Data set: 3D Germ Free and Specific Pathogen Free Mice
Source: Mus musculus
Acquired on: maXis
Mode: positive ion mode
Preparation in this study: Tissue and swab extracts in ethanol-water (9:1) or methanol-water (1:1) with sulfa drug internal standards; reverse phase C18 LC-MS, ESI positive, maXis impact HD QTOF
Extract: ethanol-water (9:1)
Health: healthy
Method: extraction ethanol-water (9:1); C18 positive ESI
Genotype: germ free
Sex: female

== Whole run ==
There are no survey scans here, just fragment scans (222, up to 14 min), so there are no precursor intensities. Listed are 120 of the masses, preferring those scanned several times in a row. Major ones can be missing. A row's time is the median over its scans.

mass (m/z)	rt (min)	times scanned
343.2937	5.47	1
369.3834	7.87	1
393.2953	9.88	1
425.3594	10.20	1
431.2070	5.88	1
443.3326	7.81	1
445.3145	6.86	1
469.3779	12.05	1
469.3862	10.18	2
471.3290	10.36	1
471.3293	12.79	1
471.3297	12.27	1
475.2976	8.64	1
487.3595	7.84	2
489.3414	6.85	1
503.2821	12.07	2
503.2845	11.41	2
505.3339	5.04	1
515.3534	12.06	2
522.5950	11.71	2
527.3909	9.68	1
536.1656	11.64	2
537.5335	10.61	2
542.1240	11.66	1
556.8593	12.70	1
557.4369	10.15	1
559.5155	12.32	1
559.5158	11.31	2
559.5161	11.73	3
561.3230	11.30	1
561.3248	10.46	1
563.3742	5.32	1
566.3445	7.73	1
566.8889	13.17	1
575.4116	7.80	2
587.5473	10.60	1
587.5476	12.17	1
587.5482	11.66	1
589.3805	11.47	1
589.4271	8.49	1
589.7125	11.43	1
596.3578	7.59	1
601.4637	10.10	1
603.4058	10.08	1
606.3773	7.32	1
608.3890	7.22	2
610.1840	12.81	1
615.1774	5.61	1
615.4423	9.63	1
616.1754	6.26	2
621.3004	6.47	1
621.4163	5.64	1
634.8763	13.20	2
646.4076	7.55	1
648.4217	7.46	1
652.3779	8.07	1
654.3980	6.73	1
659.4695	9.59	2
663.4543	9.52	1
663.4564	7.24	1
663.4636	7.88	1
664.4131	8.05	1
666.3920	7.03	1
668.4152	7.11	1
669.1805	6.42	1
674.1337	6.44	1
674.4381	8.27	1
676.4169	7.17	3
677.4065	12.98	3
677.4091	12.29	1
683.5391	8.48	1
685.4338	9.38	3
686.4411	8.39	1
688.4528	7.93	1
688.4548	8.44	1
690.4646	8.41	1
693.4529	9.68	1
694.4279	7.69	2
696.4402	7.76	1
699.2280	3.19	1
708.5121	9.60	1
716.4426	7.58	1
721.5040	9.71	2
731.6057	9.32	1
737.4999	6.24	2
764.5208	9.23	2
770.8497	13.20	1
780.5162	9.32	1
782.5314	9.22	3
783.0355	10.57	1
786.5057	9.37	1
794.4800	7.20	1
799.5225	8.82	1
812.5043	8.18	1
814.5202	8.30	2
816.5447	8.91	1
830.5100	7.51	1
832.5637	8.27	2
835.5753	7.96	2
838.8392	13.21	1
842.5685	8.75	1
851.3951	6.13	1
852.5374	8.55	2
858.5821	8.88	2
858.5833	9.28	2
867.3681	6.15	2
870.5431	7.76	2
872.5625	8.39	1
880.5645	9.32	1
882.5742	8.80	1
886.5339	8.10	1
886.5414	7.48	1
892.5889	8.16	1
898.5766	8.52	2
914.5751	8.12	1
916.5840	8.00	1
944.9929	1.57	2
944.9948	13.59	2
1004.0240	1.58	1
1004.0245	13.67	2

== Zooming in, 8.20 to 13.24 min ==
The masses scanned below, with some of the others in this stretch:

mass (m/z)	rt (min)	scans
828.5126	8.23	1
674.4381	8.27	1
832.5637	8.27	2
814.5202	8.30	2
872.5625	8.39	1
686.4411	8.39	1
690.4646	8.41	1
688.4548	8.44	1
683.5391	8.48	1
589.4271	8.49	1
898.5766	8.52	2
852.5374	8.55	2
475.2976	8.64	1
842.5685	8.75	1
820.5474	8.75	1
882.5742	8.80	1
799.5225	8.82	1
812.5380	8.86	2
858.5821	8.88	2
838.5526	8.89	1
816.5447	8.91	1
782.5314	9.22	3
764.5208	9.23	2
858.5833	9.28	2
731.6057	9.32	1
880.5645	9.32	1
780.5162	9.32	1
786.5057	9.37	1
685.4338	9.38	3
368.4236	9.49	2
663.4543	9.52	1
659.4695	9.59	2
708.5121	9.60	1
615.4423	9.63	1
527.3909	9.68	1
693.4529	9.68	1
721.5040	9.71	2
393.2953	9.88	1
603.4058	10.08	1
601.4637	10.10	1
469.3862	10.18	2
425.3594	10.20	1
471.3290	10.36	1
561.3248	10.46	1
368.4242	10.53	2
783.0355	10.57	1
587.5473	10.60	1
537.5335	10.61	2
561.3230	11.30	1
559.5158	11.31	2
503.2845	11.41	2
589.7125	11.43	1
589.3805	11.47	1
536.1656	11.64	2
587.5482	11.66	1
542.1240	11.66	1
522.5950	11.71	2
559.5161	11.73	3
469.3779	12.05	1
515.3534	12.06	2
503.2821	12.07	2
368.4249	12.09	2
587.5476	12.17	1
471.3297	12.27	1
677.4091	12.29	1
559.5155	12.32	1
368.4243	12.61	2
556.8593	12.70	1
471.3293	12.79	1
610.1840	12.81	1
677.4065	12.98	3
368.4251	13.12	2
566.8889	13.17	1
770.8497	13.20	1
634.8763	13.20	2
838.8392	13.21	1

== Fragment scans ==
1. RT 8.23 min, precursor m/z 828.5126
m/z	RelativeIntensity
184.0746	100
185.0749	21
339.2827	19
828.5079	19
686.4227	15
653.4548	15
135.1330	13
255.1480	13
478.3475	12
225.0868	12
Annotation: No formula scored well. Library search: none.

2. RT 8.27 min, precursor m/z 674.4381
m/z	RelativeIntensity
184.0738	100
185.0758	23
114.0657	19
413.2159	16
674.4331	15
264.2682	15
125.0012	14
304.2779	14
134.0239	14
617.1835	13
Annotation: Probably PS 29:1, C35H66NO10P, as [M+H-H2O]+. (p = 0.75).
Peak assignments:
  134.0239 C7H4NO2+
  264.2682 C18H34N+
  674.4331 C35H65NO9P+ precursor

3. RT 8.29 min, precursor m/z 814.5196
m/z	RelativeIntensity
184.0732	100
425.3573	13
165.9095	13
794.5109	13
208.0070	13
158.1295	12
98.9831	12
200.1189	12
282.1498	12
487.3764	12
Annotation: Best ion formula, uncertain: C43H77NO11P+. A better scan would help confirm this. (p = 0.71).
Peak assignments:
  282.1498 C18H20NO2+
  487.3764 C31H51O4+

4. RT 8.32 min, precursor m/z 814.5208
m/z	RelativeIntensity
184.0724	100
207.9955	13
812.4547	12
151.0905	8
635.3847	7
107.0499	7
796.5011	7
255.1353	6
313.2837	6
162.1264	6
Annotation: Best ion formula, uncertain: C43H77NO11P+. (p = 0.64).
Peak assignments:
  107.0499 C7H7O+
  255.1353 C10H24O5P+

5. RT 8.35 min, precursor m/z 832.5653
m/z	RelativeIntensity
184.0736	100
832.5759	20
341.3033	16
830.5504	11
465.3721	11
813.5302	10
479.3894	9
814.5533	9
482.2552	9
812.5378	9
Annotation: Likely formula C44H82NO11P ([M+H]+, ion C44H83NO11P+). A better scan would help confirm this. (p = 0.75).
Peak assignments:
  341.3033 C21H41O3+
  465.3721 C25H54O5P+
  832.5759 C44H83NO11P+ precursor
Possible structures for C44H82NO11P [M+H]+ (probability):
  p-isopgf2-pc, CCCCCCCCCCCCCCCC(=O)OCC(COP(=O)([O-])OCC[N+](C)(C)C)OC(=O)CCCC=CCC1C(O)CC(O)C1C=CC(O)CCCCC 0.15
  none of these 0.85

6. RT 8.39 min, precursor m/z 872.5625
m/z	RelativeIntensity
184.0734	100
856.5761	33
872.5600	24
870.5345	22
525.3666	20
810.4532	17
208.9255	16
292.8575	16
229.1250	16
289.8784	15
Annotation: The ion is C46H83NO12P+. A better scan would help confirm this.

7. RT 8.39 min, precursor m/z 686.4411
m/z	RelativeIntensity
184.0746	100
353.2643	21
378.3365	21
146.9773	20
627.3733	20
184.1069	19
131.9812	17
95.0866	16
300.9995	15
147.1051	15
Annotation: No formula scored well. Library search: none.

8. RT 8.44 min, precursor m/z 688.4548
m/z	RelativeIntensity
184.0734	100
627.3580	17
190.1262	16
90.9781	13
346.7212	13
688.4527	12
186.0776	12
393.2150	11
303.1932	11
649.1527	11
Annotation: Probably PS 30:1, C36H68NO10P, as [M+H-H2O]+.

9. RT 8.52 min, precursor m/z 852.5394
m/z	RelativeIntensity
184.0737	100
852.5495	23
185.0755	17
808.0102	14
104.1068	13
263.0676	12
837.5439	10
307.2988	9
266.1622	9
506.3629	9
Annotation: Best ion formula, uncertain: C46H79NO11P+. (p = 0.74). Likely class: Glycerophospholipids.
Peak assignments:
  104.1068 C5H14NO+
  263.0676 C10H16O6P+
  307.2988 C21H39O+

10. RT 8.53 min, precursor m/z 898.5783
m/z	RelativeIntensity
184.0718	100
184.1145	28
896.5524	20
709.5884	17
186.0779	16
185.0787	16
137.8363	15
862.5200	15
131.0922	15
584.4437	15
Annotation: Best ion formula, uncertain: C48H85NO12P+.

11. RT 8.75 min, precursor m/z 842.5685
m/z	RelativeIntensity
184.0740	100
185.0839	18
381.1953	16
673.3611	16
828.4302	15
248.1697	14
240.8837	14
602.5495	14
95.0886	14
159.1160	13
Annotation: Formula only (level 4): ion C49H81NO8P+; adduct uncertain.
Peak assignments:
  159.1160 C12H15+
  185.0839 C12H11NO+•
  381.1953 C23H27NO4+•
  602.5495 C39H72NO3+

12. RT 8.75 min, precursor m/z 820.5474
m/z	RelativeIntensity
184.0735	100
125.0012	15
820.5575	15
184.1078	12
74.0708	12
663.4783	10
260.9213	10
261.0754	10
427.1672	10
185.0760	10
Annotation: A weak lead: PC 38:7;O, C46H78NO9P, [M+H]+. (p = 0.69).
Peak assignments:
  261.0754 C14H13O5+
  663.4783 C39H68O6P+
  820.5575 C46H79NO9P+ precursor

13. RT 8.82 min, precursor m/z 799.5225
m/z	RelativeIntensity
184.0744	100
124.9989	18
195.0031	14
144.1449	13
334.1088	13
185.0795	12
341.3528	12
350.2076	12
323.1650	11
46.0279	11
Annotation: Best ion formula, uncertain: C42H76N2O10P+. (p = 0.78).
Peak assignments:
  46.0279 CH4NO+
  323.1650 C21H23O3+
  334.1088 C20H16NO4+
  341.3528 C21H45N2O+
  350.2076 C16H33NO5P+

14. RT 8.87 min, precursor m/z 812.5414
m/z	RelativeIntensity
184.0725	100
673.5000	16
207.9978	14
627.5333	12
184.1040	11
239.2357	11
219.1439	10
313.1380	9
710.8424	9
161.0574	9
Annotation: Probably PS 38:4, C44H78NO10P, as [M+H]+. (p = 0.75).
Peak assignments:
  239.2357 C16H31O+
  627.5333 C41H71O4+

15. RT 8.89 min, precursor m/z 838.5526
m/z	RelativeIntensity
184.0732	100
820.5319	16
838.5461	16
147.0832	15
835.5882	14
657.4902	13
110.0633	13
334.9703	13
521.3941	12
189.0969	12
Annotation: A weak lead: PC 38:6;O2, C46H80NO10P, [M+H]+. A better scan would help confirm this. (p = 0.67).
Peak assignments:
  521.3941 C28H58O6P+

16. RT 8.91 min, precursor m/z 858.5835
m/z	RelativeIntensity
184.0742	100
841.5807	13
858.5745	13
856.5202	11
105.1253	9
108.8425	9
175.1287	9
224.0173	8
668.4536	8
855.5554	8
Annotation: Best ion formula, uncertain: C46H85NO11P+. (p = 0.85). Likely class: Glycerophospholipids.
Peak assignments:
  224.0173 C2H11NO9P+
  668.4536 C33H67NO10P+
  841.5807 C46H84NO10P+•

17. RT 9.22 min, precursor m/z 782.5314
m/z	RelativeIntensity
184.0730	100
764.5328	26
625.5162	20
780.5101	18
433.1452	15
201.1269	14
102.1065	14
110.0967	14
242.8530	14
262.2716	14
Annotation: Best ion formula, uncertain: C43H77NO9P+.

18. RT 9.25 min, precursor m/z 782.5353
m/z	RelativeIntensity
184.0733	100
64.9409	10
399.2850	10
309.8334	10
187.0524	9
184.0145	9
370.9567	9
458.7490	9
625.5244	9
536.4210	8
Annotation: Best ion formula, uncertain: C43H77NO9P+.
Peak assignments:
  187.0524 C8H12O3P+
  399.2850 C19H44O6P+
  536.4210 C32H59NO3P+

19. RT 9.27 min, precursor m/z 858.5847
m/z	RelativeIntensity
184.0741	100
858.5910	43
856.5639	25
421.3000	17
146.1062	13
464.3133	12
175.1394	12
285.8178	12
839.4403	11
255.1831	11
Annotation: Best ion formula, uncertain: C46H85NO11P+. (p = 0.82) Likely class: Glycerophospholipids.

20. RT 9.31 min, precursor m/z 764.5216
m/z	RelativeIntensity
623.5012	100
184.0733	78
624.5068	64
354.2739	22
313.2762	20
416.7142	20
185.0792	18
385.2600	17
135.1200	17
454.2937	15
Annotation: The ion is C43H75NO8P+.

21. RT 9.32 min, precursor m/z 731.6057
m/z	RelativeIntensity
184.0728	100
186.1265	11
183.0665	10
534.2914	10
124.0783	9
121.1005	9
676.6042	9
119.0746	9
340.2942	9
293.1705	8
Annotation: Level 3: SM 36:1;O2 | C41H83N2O6P | [M+H]+.
Peak assignments:
  121.1005 C9H13+
  676.6042 C39H83NO5P+ (C2HNO lost)

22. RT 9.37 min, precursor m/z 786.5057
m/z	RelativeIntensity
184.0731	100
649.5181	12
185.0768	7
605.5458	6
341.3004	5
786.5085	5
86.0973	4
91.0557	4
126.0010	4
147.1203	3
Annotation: The ion is C43H74NNaO8P+. This ion alone may not settle the call. (p = 0.92).
Peak assignments:
  86.0973 C5H12N+
  649.5181 C41H70NaO4+
  786.5085 C43H74NNaO8P+ precursor

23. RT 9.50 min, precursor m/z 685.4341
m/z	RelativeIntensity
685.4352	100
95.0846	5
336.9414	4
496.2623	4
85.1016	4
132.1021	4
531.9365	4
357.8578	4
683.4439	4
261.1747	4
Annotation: The ion is C42H63NaO4P+. This ion alone may not settle the call.

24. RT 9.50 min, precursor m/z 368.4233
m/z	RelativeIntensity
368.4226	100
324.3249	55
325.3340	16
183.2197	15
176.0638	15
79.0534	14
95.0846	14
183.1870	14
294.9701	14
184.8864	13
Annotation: Best ion formula, uncertain: C25H54N+. A better scan would help confirm this. Some main peaks are unassigned, so the spectrum may be mixed.

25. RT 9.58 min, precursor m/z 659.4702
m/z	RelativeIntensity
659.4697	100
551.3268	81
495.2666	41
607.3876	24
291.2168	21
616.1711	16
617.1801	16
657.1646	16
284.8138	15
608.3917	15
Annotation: Best ion formula, uncertain: C34H68NaO10+. This ion alone may not settle the call. Some main peaks are unassigned, so the spectrum may be mixed.

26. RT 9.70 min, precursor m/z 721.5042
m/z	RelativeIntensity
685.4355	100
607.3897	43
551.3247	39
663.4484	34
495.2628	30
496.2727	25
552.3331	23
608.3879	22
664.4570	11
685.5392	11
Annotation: Best ion formula, uncertain: C44H70N2O4P+. This ion alone may not settle the call.

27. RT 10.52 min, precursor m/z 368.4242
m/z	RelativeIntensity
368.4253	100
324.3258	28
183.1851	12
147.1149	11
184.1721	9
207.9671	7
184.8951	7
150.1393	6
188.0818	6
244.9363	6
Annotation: Best ion formula, uncertain: C25H54N+. A better scan would help confirm this.

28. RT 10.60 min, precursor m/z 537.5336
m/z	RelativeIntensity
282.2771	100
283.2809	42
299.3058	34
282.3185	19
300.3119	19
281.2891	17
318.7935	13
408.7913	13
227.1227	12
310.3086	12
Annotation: Best ion formula, uncertain: C34H69N2O2+.

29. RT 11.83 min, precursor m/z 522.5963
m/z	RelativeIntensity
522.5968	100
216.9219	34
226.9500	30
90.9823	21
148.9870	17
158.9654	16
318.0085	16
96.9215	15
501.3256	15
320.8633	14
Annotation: Best ion formula, uncertain: C36H76N+. Some main peaks are unassigned, so the spectrum may be mixed.

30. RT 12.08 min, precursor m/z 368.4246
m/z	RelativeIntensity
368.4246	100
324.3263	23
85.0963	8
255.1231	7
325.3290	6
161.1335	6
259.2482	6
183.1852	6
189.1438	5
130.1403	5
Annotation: Best ion formula, uncertain: C25H54N+.

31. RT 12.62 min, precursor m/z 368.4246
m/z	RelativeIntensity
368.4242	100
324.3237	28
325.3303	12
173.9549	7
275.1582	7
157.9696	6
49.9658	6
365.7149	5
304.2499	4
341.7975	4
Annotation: Best ion formula, uncertain: C25H54N+. A better scan would help confirm this.

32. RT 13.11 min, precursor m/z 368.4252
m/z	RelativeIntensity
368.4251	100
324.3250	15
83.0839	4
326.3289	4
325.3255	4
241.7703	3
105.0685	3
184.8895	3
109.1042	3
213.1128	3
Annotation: Best ion formula, uncertain: C25H54N+. A better scan would help confirm this.

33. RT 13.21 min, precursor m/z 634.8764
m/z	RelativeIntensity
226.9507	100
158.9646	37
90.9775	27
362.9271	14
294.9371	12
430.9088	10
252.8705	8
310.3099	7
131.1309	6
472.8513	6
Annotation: Reads as salt cluster ion. (p = 0.65)

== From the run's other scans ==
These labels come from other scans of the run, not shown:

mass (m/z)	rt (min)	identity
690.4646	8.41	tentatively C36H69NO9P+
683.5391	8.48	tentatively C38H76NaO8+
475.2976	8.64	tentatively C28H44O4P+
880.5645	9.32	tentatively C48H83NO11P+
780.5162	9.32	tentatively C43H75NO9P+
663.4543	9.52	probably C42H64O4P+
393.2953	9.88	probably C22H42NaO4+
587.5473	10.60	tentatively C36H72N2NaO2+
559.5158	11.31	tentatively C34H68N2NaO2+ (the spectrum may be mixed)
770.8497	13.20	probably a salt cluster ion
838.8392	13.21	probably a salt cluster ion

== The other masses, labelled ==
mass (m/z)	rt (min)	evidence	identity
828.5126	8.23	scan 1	not assigned
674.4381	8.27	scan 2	likely PS 29:1, C35H66NO10P [M+H-H2O]+
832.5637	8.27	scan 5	probably C44H82NO11P [M+H]+
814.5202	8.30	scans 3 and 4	tentatively C43H77NO11P+
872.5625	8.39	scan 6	probably C46H83NO12P+
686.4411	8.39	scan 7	not assigned
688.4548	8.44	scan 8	likely PS 30:1, C36H68NO10P [M+H-H2O]+
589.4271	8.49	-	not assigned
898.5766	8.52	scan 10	tentatively C48H85NO12P+
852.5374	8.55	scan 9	tentatively C46H79NO11P+
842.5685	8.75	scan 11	C49H81NO8P+
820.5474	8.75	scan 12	tentatively PC 38:7;O, C46H78NO9P [M+H]+
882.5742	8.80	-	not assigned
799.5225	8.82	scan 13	tentatively C42H76N2O10P+
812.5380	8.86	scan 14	likely PS 38:4, C44H78NO10P [M+H]+
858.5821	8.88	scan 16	tentatively C46H85NO11P+
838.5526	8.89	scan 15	tentatively PC 38:6;O2, C46H80NO10P [M+H]+
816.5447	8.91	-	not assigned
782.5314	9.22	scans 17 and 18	tentatively C43H77NO9P+
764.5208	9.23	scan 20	probably C43H75NO8P+
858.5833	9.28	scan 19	tentatively C46H85NO11P+
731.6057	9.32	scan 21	SM 36:1;O2, C41H83N2O6P [M+H]+
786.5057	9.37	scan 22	probably C43H74NNaO8P+
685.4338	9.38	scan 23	probably C42H63NaO4P+
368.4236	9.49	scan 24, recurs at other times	tentatively C25H54N+ (the spectrum may be mixed) (perhaps background, or a peak's tail)
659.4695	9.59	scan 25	tentatively C34H68NaO10+ (the spectrum may be mixed)
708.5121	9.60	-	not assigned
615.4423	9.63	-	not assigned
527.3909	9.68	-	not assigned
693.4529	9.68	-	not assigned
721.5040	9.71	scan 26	tentatively C44H70N2O4P+
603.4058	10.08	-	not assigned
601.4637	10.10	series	likely a PEG-type polymer or detergent, in a series with steps of C2H4O
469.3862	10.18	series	likely a PEG-type polymer or detergent, in a series with steps of C2H4O
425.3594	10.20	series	likely a PEG-type polymer or detergent, in a series with steps of C2H4O
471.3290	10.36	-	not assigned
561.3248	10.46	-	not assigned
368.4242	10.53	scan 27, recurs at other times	tentatively C25H54N+ (perhaps background, or a peak's tail)
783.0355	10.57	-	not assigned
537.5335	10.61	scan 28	tentatively C34H69N2O2+
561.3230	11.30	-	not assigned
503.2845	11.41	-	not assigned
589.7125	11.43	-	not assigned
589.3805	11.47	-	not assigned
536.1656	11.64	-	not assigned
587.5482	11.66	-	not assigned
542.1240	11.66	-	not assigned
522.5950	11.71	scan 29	tentatively C36H76N+ (the spectrum may be mixed)
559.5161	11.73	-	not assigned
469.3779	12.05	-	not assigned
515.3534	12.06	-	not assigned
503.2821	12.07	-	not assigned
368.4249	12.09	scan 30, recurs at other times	tentatively C25H54N+ (perhaps background, or a peak's tail)
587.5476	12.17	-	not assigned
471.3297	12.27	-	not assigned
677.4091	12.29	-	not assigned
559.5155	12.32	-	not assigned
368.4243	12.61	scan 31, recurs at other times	tentatively C25H54N+ (perhaps background, or a peak's tail)
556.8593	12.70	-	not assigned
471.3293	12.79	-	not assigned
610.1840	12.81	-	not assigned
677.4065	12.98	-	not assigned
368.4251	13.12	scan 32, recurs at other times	tentatively C25H54N+ (perhaps background, or a peak's tail)
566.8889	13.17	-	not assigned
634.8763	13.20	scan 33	probably a salt cluster ion